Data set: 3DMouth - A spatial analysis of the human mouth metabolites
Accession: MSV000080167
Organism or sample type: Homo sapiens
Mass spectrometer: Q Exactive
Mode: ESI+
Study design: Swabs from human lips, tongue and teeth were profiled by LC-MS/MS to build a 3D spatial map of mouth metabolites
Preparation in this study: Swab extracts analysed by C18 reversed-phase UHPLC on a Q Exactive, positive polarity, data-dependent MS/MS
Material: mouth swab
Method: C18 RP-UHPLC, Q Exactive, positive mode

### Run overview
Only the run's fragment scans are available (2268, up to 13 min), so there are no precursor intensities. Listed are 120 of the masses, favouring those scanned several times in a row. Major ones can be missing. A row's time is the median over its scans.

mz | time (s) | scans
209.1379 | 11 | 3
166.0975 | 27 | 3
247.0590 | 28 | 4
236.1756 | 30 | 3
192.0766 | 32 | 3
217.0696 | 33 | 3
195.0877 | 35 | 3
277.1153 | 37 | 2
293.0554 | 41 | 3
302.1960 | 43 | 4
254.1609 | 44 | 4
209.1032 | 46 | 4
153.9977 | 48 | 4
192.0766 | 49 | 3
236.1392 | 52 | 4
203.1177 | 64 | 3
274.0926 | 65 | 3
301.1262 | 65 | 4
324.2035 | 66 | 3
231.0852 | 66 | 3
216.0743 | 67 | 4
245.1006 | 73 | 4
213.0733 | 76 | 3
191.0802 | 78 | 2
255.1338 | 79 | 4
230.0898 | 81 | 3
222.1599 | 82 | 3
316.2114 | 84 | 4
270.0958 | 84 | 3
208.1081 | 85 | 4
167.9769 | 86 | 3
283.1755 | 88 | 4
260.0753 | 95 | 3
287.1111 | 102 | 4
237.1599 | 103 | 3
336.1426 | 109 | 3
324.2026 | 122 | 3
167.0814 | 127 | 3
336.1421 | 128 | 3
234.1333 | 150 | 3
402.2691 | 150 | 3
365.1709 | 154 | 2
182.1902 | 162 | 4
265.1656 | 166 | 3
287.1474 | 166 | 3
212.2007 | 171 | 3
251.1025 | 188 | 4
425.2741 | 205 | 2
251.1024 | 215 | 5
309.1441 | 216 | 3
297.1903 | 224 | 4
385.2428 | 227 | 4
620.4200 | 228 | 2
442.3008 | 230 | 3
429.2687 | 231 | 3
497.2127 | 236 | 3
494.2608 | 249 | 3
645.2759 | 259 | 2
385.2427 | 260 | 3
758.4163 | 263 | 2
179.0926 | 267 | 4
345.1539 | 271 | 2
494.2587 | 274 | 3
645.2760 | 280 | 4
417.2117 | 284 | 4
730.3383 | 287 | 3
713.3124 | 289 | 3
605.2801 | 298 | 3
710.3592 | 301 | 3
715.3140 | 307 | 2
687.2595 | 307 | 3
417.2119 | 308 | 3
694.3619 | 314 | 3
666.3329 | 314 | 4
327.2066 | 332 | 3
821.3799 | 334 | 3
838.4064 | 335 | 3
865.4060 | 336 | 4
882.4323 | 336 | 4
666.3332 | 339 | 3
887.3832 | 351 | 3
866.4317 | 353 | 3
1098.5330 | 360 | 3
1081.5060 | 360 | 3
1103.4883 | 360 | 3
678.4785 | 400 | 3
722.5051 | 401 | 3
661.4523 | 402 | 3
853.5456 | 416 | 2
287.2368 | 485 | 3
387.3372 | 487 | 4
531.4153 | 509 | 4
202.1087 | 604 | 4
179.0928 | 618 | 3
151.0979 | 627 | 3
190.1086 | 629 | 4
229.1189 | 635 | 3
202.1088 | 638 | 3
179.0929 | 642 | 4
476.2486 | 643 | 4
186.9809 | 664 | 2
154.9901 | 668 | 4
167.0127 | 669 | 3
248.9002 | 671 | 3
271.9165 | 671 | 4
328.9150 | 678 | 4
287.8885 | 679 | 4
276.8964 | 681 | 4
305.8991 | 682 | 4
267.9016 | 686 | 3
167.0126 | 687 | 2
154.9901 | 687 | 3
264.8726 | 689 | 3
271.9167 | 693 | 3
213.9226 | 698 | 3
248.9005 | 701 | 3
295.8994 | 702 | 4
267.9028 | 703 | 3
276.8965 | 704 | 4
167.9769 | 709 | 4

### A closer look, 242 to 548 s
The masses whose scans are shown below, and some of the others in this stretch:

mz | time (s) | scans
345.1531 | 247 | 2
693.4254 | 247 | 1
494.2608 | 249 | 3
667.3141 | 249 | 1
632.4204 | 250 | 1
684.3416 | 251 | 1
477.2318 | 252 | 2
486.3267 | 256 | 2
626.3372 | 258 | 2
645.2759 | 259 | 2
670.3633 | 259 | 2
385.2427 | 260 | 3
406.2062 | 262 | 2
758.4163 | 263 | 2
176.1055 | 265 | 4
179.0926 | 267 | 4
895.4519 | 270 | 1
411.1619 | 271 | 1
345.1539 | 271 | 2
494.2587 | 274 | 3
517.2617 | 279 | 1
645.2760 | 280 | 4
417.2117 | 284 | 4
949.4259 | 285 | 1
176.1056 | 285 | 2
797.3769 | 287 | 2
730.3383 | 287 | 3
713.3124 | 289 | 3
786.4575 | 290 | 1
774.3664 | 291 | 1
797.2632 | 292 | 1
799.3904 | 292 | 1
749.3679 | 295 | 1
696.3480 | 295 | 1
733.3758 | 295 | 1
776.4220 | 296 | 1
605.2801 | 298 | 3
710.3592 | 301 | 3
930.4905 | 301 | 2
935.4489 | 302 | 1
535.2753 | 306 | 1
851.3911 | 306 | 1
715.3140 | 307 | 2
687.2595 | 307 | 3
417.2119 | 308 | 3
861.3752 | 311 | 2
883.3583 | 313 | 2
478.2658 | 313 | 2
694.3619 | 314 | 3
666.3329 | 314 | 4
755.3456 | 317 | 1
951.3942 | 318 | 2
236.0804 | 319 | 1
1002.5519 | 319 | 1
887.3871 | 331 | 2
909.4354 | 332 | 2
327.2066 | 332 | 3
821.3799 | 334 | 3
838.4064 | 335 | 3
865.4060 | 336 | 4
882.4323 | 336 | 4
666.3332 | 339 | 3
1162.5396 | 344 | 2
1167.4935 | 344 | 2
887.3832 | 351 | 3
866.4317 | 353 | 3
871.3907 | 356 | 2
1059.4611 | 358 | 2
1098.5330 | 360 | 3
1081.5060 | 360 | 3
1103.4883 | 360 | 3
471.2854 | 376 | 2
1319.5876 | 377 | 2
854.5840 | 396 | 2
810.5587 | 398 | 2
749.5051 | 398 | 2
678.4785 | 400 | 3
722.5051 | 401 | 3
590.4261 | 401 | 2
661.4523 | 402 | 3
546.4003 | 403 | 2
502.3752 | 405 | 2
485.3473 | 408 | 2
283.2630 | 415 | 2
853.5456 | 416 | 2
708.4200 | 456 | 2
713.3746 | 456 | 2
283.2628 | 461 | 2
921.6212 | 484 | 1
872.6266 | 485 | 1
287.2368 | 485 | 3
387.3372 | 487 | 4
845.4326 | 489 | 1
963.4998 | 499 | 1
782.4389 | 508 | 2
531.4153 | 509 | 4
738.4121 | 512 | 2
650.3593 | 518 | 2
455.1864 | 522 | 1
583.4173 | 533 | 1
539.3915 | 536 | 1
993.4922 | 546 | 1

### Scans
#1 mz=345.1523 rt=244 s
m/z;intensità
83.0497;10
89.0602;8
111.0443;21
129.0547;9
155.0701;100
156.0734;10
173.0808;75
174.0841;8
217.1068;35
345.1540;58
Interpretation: Composition C16H25O8+; not identified further.
Peaks: 345.1540 C16H25O8+ precursor; 217.1068 C10H17O5+; 173.0808 C8H13O4+; 129.0547 C6H9O3+; 111.0443 C6H7O2+; 89.0602 C4H9O2+; 83.0497 C5H7O+

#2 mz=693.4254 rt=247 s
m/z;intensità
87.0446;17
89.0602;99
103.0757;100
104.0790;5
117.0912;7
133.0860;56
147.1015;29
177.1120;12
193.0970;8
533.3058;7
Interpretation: Likely formula C31H64O16 ([M+H]+, ion C31H65O16+).
Ranked candidates for C31H64O16 [M+H]+: COCCOCCOCCOCCOCCOCCOCCOCCOCCOCCOCCOCCOCCOCCOCCO 42%; not listed 58%
Peaks: 177.1120 C8H17O4+; 147.1015 C7H15O3+; 117.0912 C6H13O2+; 103.0757 C5H11O2+; 89.0602 C4H9O2+; 87.0446 C4H7O2+

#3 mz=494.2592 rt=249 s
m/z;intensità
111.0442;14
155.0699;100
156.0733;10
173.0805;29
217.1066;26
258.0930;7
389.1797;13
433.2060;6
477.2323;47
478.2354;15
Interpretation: Likely formula C22H36O11 ([M+NH4]+, ion C22H40NO11+). Likely class: Carboxylic acids and derivatives.
Peaks: 477.2323 C22H37O11+; 433.2060 C20H33O10+; 389.1797 C18H29O9+; 258.0930 C18H12NO+; 217.1066 C10H17O5+; 173.0805 C8H13O4+; 111.0442 C6H7O2+

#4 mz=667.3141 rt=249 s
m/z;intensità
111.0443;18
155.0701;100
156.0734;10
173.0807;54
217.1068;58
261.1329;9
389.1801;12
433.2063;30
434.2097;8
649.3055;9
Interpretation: Likely formula C30H50O16 ([M+H]+, ion C30H51O16+). Likely class: Carboxylic acids and derivatives.
Peaks: 649.3055 C30H49O15+; 433.2063 C20H33O10+; 389.1801 C18H29O9+; 261.1329 C12H21O6+; 217.1068 C10H17O5+; 173.0807 C8H13O4+; 111.0443 C6H7O2+

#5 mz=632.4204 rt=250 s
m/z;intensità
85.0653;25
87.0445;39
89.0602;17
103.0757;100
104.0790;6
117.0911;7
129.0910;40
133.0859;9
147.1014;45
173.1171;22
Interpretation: Likely formula C29H58O13 ([M+NH4]+, ion C29H62NO13+).
Peaks: 173.1171 C9H17O3+; 147.1014 C7H15O3+; 129.0910 C7H13O2+; 117.0911 C6H13O2+; 103.0757 C5H11O2+; 89.0602 C4H9O2+; 87.0445 C4H7O2+; 85.0653 C5H9O+

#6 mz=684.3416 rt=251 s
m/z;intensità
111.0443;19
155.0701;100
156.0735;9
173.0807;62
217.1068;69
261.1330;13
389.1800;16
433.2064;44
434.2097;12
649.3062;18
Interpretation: Elutes with scan 4, and the two masses fit one molecule, C30H50O16, as [M+H]+ there and [M+NH4]+ here. So this ion is probably C30H54NO16+.
Peaks: 649.3062 C30H49O15+; 433.2064 C20H33O10+; 389.1800 C18H29O9+; 261.1330 C12H21O6+; 217.1068 C10H17O5+; 173.0807 C8H13O4+; 111.0443 C6H7O2+

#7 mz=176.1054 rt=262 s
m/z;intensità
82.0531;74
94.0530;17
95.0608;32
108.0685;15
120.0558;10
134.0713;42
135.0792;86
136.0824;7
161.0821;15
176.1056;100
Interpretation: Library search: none. No formula scored well.

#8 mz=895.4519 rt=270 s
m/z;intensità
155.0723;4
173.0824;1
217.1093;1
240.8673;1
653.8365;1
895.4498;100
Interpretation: Ion formula probably C40H72NaO20+. This ion alone may not settle the call.

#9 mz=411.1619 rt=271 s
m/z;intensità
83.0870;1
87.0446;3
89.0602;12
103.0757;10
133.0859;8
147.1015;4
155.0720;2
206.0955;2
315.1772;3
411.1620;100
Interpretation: Likely formula C18H28O9 ([M+Na]+, ion C18H28NaO9+). This ion alone may not settle the call.
Peaks: 411.1620 C18H28NaO9+ precursor; 147.1015 C7H15O3+; 103.0757 C5H11O2+; 89.0602 C4H9O2+; 87.0446 C4H7O2+; 83.0870 C6H11+

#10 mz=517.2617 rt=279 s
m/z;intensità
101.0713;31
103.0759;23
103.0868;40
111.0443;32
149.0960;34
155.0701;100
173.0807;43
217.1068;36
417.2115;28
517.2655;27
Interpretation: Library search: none. No formula scored well. Small ions: 103.0868 C4H11N2O+, 101.0713 C4H9N2O+.

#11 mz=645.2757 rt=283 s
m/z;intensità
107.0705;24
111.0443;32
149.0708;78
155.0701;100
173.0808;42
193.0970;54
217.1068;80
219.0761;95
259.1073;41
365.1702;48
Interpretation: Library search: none. No formula scored well. Small ions: 107.0705 C4H11O3+.

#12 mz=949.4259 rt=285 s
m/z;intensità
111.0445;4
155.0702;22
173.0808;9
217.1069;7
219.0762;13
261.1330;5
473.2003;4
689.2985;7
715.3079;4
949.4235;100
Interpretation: Likely formula C42H70O22 ([M+Na]+, ion C42H70NaO22+). This ion alone may not settle the call.
Peaks: 949.4235 C42H70NaO22+ precursor; 173.0808 C8H13O4+; 111.0445 C6H7O2+

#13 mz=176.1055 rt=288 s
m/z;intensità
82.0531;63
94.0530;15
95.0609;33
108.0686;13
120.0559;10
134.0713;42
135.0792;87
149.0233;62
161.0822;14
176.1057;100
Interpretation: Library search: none. No formula scored well.

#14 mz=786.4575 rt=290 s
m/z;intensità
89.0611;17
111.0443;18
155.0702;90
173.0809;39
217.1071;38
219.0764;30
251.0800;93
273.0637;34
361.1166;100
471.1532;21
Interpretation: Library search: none. No formula scored well. Small ions: 89.0611 C4H9O2+.

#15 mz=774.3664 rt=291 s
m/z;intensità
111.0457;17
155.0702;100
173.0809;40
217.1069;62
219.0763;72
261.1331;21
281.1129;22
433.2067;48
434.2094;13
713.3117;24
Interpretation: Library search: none. No formula scored well. Small ions: 111.0457 C6H7O2+.

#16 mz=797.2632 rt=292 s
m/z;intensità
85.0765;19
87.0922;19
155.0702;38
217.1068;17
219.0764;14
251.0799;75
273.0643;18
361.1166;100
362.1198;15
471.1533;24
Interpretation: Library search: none. No formula scored well. Small ions: 87.0922 C4H11N2+, 85.0765 C4H9N2+.

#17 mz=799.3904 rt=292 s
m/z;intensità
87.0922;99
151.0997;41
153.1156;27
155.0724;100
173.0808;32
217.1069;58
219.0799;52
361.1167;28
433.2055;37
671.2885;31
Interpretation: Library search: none. No formula scored well. Small ions: 87.0922 C4H11N2+.

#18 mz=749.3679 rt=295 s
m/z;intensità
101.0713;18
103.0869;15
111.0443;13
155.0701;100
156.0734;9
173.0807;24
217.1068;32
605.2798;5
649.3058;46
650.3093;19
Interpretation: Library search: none. No formula scored well. Small ions: 103.0869 C4H11N2O+, 101.0713 C4H9N2O+.

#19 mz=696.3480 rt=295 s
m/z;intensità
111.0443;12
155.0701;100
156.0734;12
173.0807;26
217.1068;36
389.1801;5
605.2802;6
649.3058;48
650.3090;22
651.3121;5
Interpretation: Ion formula probably C32H55O16+. What was isolated is the M+1 isotope of that ion.

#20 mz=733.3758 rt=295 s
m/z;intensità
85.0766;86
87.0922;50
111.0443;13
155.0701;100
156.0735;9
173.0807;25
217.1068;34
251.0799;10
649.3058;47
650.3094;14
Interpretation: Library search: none. No formula scored well. Small ions: 87.0922 C4H11N2+, 85.0766 C4H9N2+.

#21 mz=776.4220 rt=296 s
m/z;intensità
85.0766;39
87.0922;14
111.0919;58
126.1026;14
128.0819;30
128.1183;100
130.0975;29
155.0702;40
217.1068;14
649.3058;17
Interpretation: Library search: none. No formula scored well. Small ions: 111.0919 C6H11N2+, 87.0922 C4H11N2+, 85.0766 C4H9N2+.

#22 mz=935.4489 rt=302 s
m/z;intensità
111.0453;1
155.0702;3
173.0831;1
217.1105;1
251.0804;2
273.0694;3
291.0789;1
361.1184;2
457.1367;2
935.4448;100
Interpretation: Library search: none. No formula scored well. Small ions: 111.0453 C6H7O2+.

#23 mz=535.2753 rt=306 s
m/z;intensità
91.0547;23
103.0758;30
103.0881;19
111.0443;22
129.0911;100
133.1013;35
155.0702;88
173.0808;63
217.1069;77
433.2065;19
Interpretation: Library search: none. Formula candidates: C25H43O12+ 0.28. Small ions: 103.0881 C4H11N2O+, 91.0547 C7H7+.

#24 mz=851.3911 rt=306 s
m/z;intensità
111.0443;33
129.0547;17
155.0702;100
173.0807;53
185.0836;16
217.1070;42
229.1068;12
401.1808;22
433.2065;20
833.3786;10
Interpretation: Ion formula probably C39H63O20+.
Peaks: 833.3786 C39H61O19+; 433.2065 C20H33O10+; 401.1808 C19H29O9+; 229.1068 C11H17O5+; 217.1070 C10H17O5+; 173.0807 C8H13O4+; 129.0547 C6H9O3+; 111.0443 C6H7O2+

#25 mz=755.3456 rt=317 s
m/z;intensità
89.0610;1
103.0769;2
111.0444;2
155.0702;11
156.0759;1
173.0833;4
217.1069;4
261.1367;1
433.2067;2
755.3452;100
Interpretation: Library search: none. No formula scored well. Small ions: 103.0769 C5H11O2+, 89.0610 C4H9O2+.

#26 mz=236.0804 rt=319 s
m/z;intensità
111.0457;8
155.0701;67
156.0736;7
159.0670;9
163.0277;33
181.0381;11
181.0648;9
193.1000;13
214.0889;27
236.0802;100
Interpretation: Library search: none. No formula scored well. Small ions: 111.0457 C6H7O2+.

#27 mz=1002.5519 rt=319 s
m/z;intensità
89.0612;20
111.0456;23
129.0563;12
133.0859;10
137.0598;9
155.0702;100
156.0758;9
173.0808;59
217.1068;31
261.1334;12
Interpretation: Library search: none. No formula scored well. Small ions: 111.0456 C6H7O2+, 89.0612 C4H9O2+.

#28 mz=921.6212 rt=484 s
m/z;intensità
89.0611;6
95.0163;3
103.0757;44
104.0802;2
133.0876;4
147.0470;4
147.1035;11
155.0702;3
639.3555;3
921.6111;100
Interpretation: Tentatively CCCCCCCCC=CCCCCCCCC(=O)OCCOCCOCCOCCOCCOCCOCCOCCOCCOCCOCCOCCOCCOCCO or a related isomer (C46H90O16, [M+Na]+). This ion alone may not settle the call.
Peaks: 921.6111 C46H90NaO16+ precursor; 103.0757 C5H11O2+; 89.0611 C4H9O2+

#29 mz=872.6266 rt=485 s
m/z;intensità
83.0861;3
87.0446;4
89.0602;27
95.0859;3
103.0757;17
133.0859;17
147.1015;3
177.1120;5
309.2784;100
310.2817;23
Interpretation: Likely formula C44H86O15 ([M+NH4]+, ion C44H90NO15+).
Ranked candidates for C44H86O15 [M+NH4]+: CCCCCCCCC=CCCCCCCCC(=O)OCCOCCOCCOCCOCCOCCOCCOCCOCCOCCOCCOCCOCCO (in silico) 21%; not listed 79%
Peaks: 309.2784 C20H37O2+; 177.1120 C8H17O4+; 103.0757 C5H11O2+; 89.0602 C4H9O2+; 87.0446 C4H7O2+

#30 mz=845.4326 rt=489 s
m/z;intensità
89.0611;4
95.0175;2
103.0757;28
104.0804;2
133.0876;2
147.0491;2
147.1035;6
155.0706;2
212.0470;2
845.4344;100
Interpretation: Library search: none. No formula scored well. Small ions: 89.0611 C4H9O2+.

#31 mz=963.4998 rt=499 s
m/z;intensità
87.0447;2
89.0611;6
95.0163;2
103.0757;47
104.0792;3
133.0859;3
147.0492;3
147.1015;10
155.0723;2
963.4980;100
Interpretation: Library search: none. No formula scored well. Small ions: 89.0611 C4H9O2+, 87.0447 C4H7O2+.

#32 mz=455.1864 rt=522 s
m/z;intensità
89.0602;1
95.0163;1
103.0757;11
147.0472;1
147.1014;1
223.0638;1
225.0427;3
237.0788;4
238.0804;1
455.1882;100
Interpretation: Tentatively 1,4,7,14,17,20-hexaoxacyclohexacosane-8,13,21,26-tetrone, O=C1CCCCC(=O)OCCOCCOC(=O)CCCCC(=O)OCCOCCO1 (C20H32O10, [M+Na]+). Likely class: Carboxylic acids and derivatives. This ion alone may not settle the call.
Peaks: 455.1882 C20H32NaO10+ precursor; 147.1014 C7H15O3+; 103.0757 C5H11O2+; 89.0602 C4H9O2+

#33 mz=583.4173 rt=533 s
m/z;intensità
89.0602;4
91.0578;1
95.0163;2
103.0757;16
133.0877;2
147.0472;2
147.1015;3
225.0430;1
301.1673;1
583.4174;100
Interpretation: Likely formula C31H60O8 ([M+Na]+, ion C31H60NaO8+).
Ranked candidates for C31H60O8 [M+Na]+: CCCCCCCCC=CCCCCCCCC(=O)OCCOCCOCCOCCOCCOCCOC (in silico) 19%; not listed 81%
Peaks: 583.4174 C31H60NaO8+ precursor; 301.1673 C15H25O6+; 147.1015 C7H15O3+; 103.0757 C5H11O2+

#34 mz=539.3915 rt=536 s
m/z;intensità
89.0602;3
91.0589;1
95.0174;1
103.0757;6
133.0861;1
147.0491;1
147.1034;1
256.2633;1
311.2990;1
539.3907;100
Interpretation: Likely formula C29H56O7 ([M+Na]+, ion C29H56NaO7+). Likely class: Fatty Acyls. This ion alone may not settle the call.
Peaks: 539.3907 C29H56NaO7+ precursor; 147.1034 C7H15O3+; 103.0757 C5H11O2+

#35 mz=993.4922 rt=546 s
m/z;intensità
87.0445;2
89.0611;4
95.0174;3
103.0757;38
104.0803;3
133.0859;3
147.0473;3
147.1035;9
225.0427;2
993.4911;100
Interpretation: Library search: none. No formula scored well. Small ions: 89.0611 C4H9O2+, 87.0445 C4H7O2+.

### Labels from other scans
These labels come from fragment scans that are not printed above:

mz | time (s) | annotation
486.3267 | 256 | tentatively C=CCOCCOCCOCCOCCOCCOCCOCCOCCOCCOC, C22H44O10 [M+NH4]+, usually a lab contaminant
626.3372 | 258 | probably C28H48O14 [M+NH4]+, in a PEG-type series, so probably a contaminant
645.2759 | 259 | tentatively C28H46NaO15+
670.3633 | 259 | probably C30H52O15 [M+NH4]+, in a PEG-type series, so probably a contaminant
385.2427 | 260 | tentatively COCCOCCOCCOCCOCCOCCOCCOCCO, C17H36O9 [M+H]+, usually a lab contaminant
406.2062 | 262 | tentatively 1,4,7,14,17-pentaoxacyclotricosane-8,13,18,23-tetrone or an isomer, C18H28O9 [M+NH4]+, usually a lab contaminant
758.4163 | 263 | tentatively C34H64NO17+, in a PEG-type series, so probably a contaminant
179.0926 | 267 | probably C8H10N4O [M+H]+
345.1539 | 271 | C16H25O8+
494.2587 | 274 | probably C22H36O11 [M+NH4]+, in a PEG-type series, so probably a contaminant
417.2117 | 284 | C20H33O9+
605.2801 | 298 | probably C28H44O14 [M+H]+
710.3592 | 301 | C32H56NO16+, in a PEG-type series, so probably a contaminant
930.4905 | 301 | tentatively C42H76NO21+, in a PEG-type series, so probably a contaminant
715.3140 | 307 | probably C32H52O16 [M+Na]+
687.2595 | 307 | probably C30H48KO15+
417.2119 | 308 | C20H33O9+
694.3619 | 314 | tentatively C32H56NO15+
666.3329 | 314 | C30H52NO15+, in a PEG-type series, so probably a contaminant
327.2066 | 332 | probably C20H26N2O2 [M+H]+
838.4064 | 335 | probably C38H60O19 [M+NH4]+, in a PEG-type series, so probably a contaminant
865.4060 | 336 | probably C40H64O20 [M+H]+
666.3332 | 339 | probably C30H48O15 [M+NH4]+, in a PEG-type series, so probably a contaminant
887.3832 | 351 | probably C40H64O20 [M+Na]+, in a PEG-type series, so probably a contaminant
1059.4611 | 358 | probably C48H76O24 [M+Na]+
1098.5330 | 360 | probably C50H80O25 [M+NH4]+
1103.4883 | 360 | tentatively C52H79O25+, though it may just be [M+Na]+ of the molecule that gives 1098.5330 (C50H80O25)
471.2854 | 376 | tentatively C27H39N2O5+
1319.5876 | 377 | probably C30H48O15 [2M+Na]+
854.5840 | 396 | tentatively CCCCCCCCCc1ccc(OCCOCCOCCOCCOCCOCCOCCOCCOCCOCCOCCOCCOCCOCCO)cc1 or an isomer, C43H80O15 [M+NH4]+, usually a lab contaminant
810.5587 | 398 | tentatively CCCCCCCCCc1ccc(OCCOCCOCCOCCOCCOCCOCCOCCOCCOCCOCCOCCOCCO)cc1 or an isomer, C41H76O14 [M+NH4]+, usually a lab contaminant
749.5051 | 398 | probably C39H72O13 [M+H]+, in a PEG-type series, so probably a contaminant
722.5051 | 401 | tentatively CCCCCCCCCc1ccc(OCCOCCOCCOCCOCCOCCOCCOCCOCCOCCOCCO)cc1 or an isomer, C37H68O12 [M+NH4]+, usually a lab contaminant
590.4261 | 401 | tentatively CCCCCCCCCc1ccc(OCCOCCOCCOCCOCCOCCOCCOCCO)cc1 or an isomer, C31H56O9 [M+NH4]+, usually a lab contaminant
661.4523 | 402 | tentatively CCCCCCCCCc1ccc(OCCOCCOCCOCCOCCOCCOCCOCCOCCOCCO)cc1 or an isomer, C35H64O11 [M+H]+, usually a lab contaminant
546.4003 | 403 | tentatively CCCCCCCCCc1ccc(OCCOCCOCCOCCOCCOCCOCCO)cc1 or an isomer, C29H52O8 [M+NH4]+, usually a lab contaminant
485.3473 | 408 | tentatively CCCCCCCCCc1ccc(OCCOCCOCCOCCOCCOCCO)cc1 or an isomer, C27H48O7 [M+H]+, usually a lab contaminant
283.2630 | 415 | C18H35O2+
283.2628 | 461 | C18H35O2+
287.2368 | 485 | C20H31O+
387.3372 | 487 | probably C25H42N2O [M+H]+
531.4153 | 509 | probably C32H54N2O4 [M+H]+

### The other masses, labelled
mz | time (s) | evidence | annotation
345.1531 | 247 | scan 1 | C16H25O8+
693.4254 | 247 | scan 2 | probably C31H64O16 [M+H]+
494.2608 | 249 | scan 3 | probably C22H36O11 [M+NH4]+, in a PEG-type series, so probably a contaminant
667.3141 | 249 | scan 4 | probably C30H50O16 [M+H]+
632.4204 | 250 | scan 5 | probably C29H58O13 [M+NH4]+, in a PEG-type series, so probably a contaminant
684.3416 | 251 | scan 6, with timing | probably [M+NH4]+ of the molecule that gives 667.3141 (C30H50O16)
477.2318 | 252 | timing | probably [M+H]+ of the molecule that gives 494.2608 (C22H36O11), in a PEG-type series, so probably a contaminant
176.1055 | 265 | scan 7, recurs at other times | unassigned (perhaps background, or a peak's tail)
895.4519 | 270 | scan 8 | tentatively C40H72NaO20+
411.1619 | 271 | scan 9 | probably C18H28O9 [M+Na]+
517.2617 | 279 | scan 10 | unassigned
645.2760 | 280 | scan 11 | unassigned
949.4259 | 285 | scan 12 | probably C42H70O22 [M+Na]+
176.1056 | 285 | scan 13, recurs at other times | unassigned (perhaps background, or a peak's tail)
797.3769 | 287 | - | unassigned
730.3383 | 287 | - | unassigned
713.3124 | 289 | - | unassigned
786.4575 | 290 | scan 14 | unassigned
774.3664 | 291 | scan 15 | unassigned
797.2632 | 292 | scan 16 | unassigned
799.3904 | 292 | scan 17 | unassigned
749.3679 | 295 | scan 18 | unassigned
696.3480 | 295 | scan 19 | perhaps an isotope peak of C32H55O16+
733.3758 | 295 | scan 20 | unassigned
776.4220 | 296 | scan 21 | unassigned
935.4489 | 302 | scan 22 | unassigned
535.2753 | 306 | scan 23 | unassigned
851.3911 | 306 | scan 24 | tentatively C39H63O20+
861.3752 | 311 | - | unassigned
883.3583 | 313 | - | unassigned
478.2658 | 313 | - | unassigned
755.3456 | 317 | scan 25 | unassigned
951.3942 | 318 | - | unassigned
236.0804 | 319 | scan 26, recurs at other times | unassigned (perhaps background, or a peak's tail)
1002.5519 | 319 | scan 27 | unassigned
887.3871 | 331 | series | probably an ethoxylated polymer, in a series 44.026 Da apart in neutral mass
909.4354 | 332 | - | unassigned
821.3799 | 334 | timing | probably [M+H]+ of the molecule that gives 838.4064 (C38H60O19), in a PEG-type series, so probably a contaminant
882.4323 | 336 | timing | probably [M+NH4]+ of the molecule that gives 865.4060 (C40H64O20)
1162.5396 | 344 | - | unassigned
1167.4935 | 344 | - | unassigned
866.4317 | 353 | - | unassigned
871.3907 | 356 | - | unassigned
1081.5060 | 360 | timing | probably [M+H]+ of the molecule that gives 1098.5330 (C50H80O25)
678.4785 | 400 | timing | probably [M+NH4]+ of the molecule that gives 661.4523 (C35H64O11), usually a lab contaminant
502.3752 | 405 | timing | probably [M+NH4]+ of the molecule that gives 485.3473 (tentatively CCCCCCCCCc1ccc(OCCOCCOCCOCCOCCOCCO)cc1 or an isomer), usually a lab contaminant
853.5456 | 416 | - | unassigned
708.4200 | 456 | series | probably an ethoxylated polymer, in a series 44.026 Da apart in neutral mass
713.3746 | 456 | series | probably an ethoxylated polymer, in a series 44.026 Da apart in neutral mass
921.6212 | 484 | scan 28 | tentatively CCCCCCCCC=CCCCCCCCC(=O)OCCOCCOCCOCCOCCOCCOCCOCCOCCOCCOCCOCCOCCOCCO or an isomer, C46H90O16 [M+Na]+, usually a lab contaminant
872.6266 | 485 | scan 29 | probably C44H86O15 [M+NH4]+
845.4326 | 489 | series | probably an ethoxylated polymer, in a series 44.026 Da apart in neutral mass
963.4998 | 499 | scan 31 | unassigned
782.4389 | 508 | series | probably an ethoxylated polymer, in a series 44.026 Da apart in neutral mass
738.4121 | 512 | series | probably an ethoxylated polymer, in a series 44.026 Da apart in neutral mass
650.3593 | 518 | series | probably an ethoxylated polymer, in a series 44.026 Da apart in neutral mass
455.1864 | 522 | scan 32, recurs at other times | tentatively 1,4,7,14,17,20-hexaoxacyclohexacosane-8,13,21,26-tetrone, C20H32O10 [M+Na]+, usually a lab contaminant (perhaps background, or a peak's tail)
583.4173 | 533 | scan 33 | probably C31H60O8 [M+Na]+
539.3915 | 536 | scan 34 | probably C29H56O7 [M+Na]+
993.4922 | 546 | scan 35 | unassigned

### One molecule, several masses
- At 249 s, 2 masses probably come from one molecule, C22H36O11, in a PEG-type series, so probably a contaminant: 494.2608 [M+NH4]+ and 477.2318 [M+H]+.
- At 249 s, 2 masses probably come from one molecule, C30H50O16: 667.3141 [M+H]+ and 684.3416 [M+NH4]+.
- At 335 s, 2 masses probably come from one molecule, C38H60O19, in a PEG-type series, so probably a contaminant: 838.4064 [M+NH4]+ and 821.3799 [M+H]+.
- At 336 s, 2 masses probably come from one molecule, C40H64O20: 865.4060 [M+H]+ and 882.4323 [M+NH4]+.
- At 360 s, 2 masses probably come from one molecule, C50H80O25: 1098.5330 [M+NH4]+ and 1081.5060 [M+H]+.
- At 402 s, 2 masses probably come from one molecule, tentatively CCCCCCCCCc1ccc(OCCOCCOCCOCCOCCOCCOCCOCCOCCOCCO)cc1 or an isomer (C35H64O11), usually a lab contaminant: 661.4523 [M+H]+ and 678.4785 [M+NH4]+.
- At 408 s, 2 masses probably come from one molecule, tentatively CCCCCCCCCc1ccc(OCCOCCOCCOCCOCCOCCO)cc1 or an isomer (C27H48O7), usually a lab contaminant: 485.3473 [M+H]+ and 502.3752 [M+NH4]+.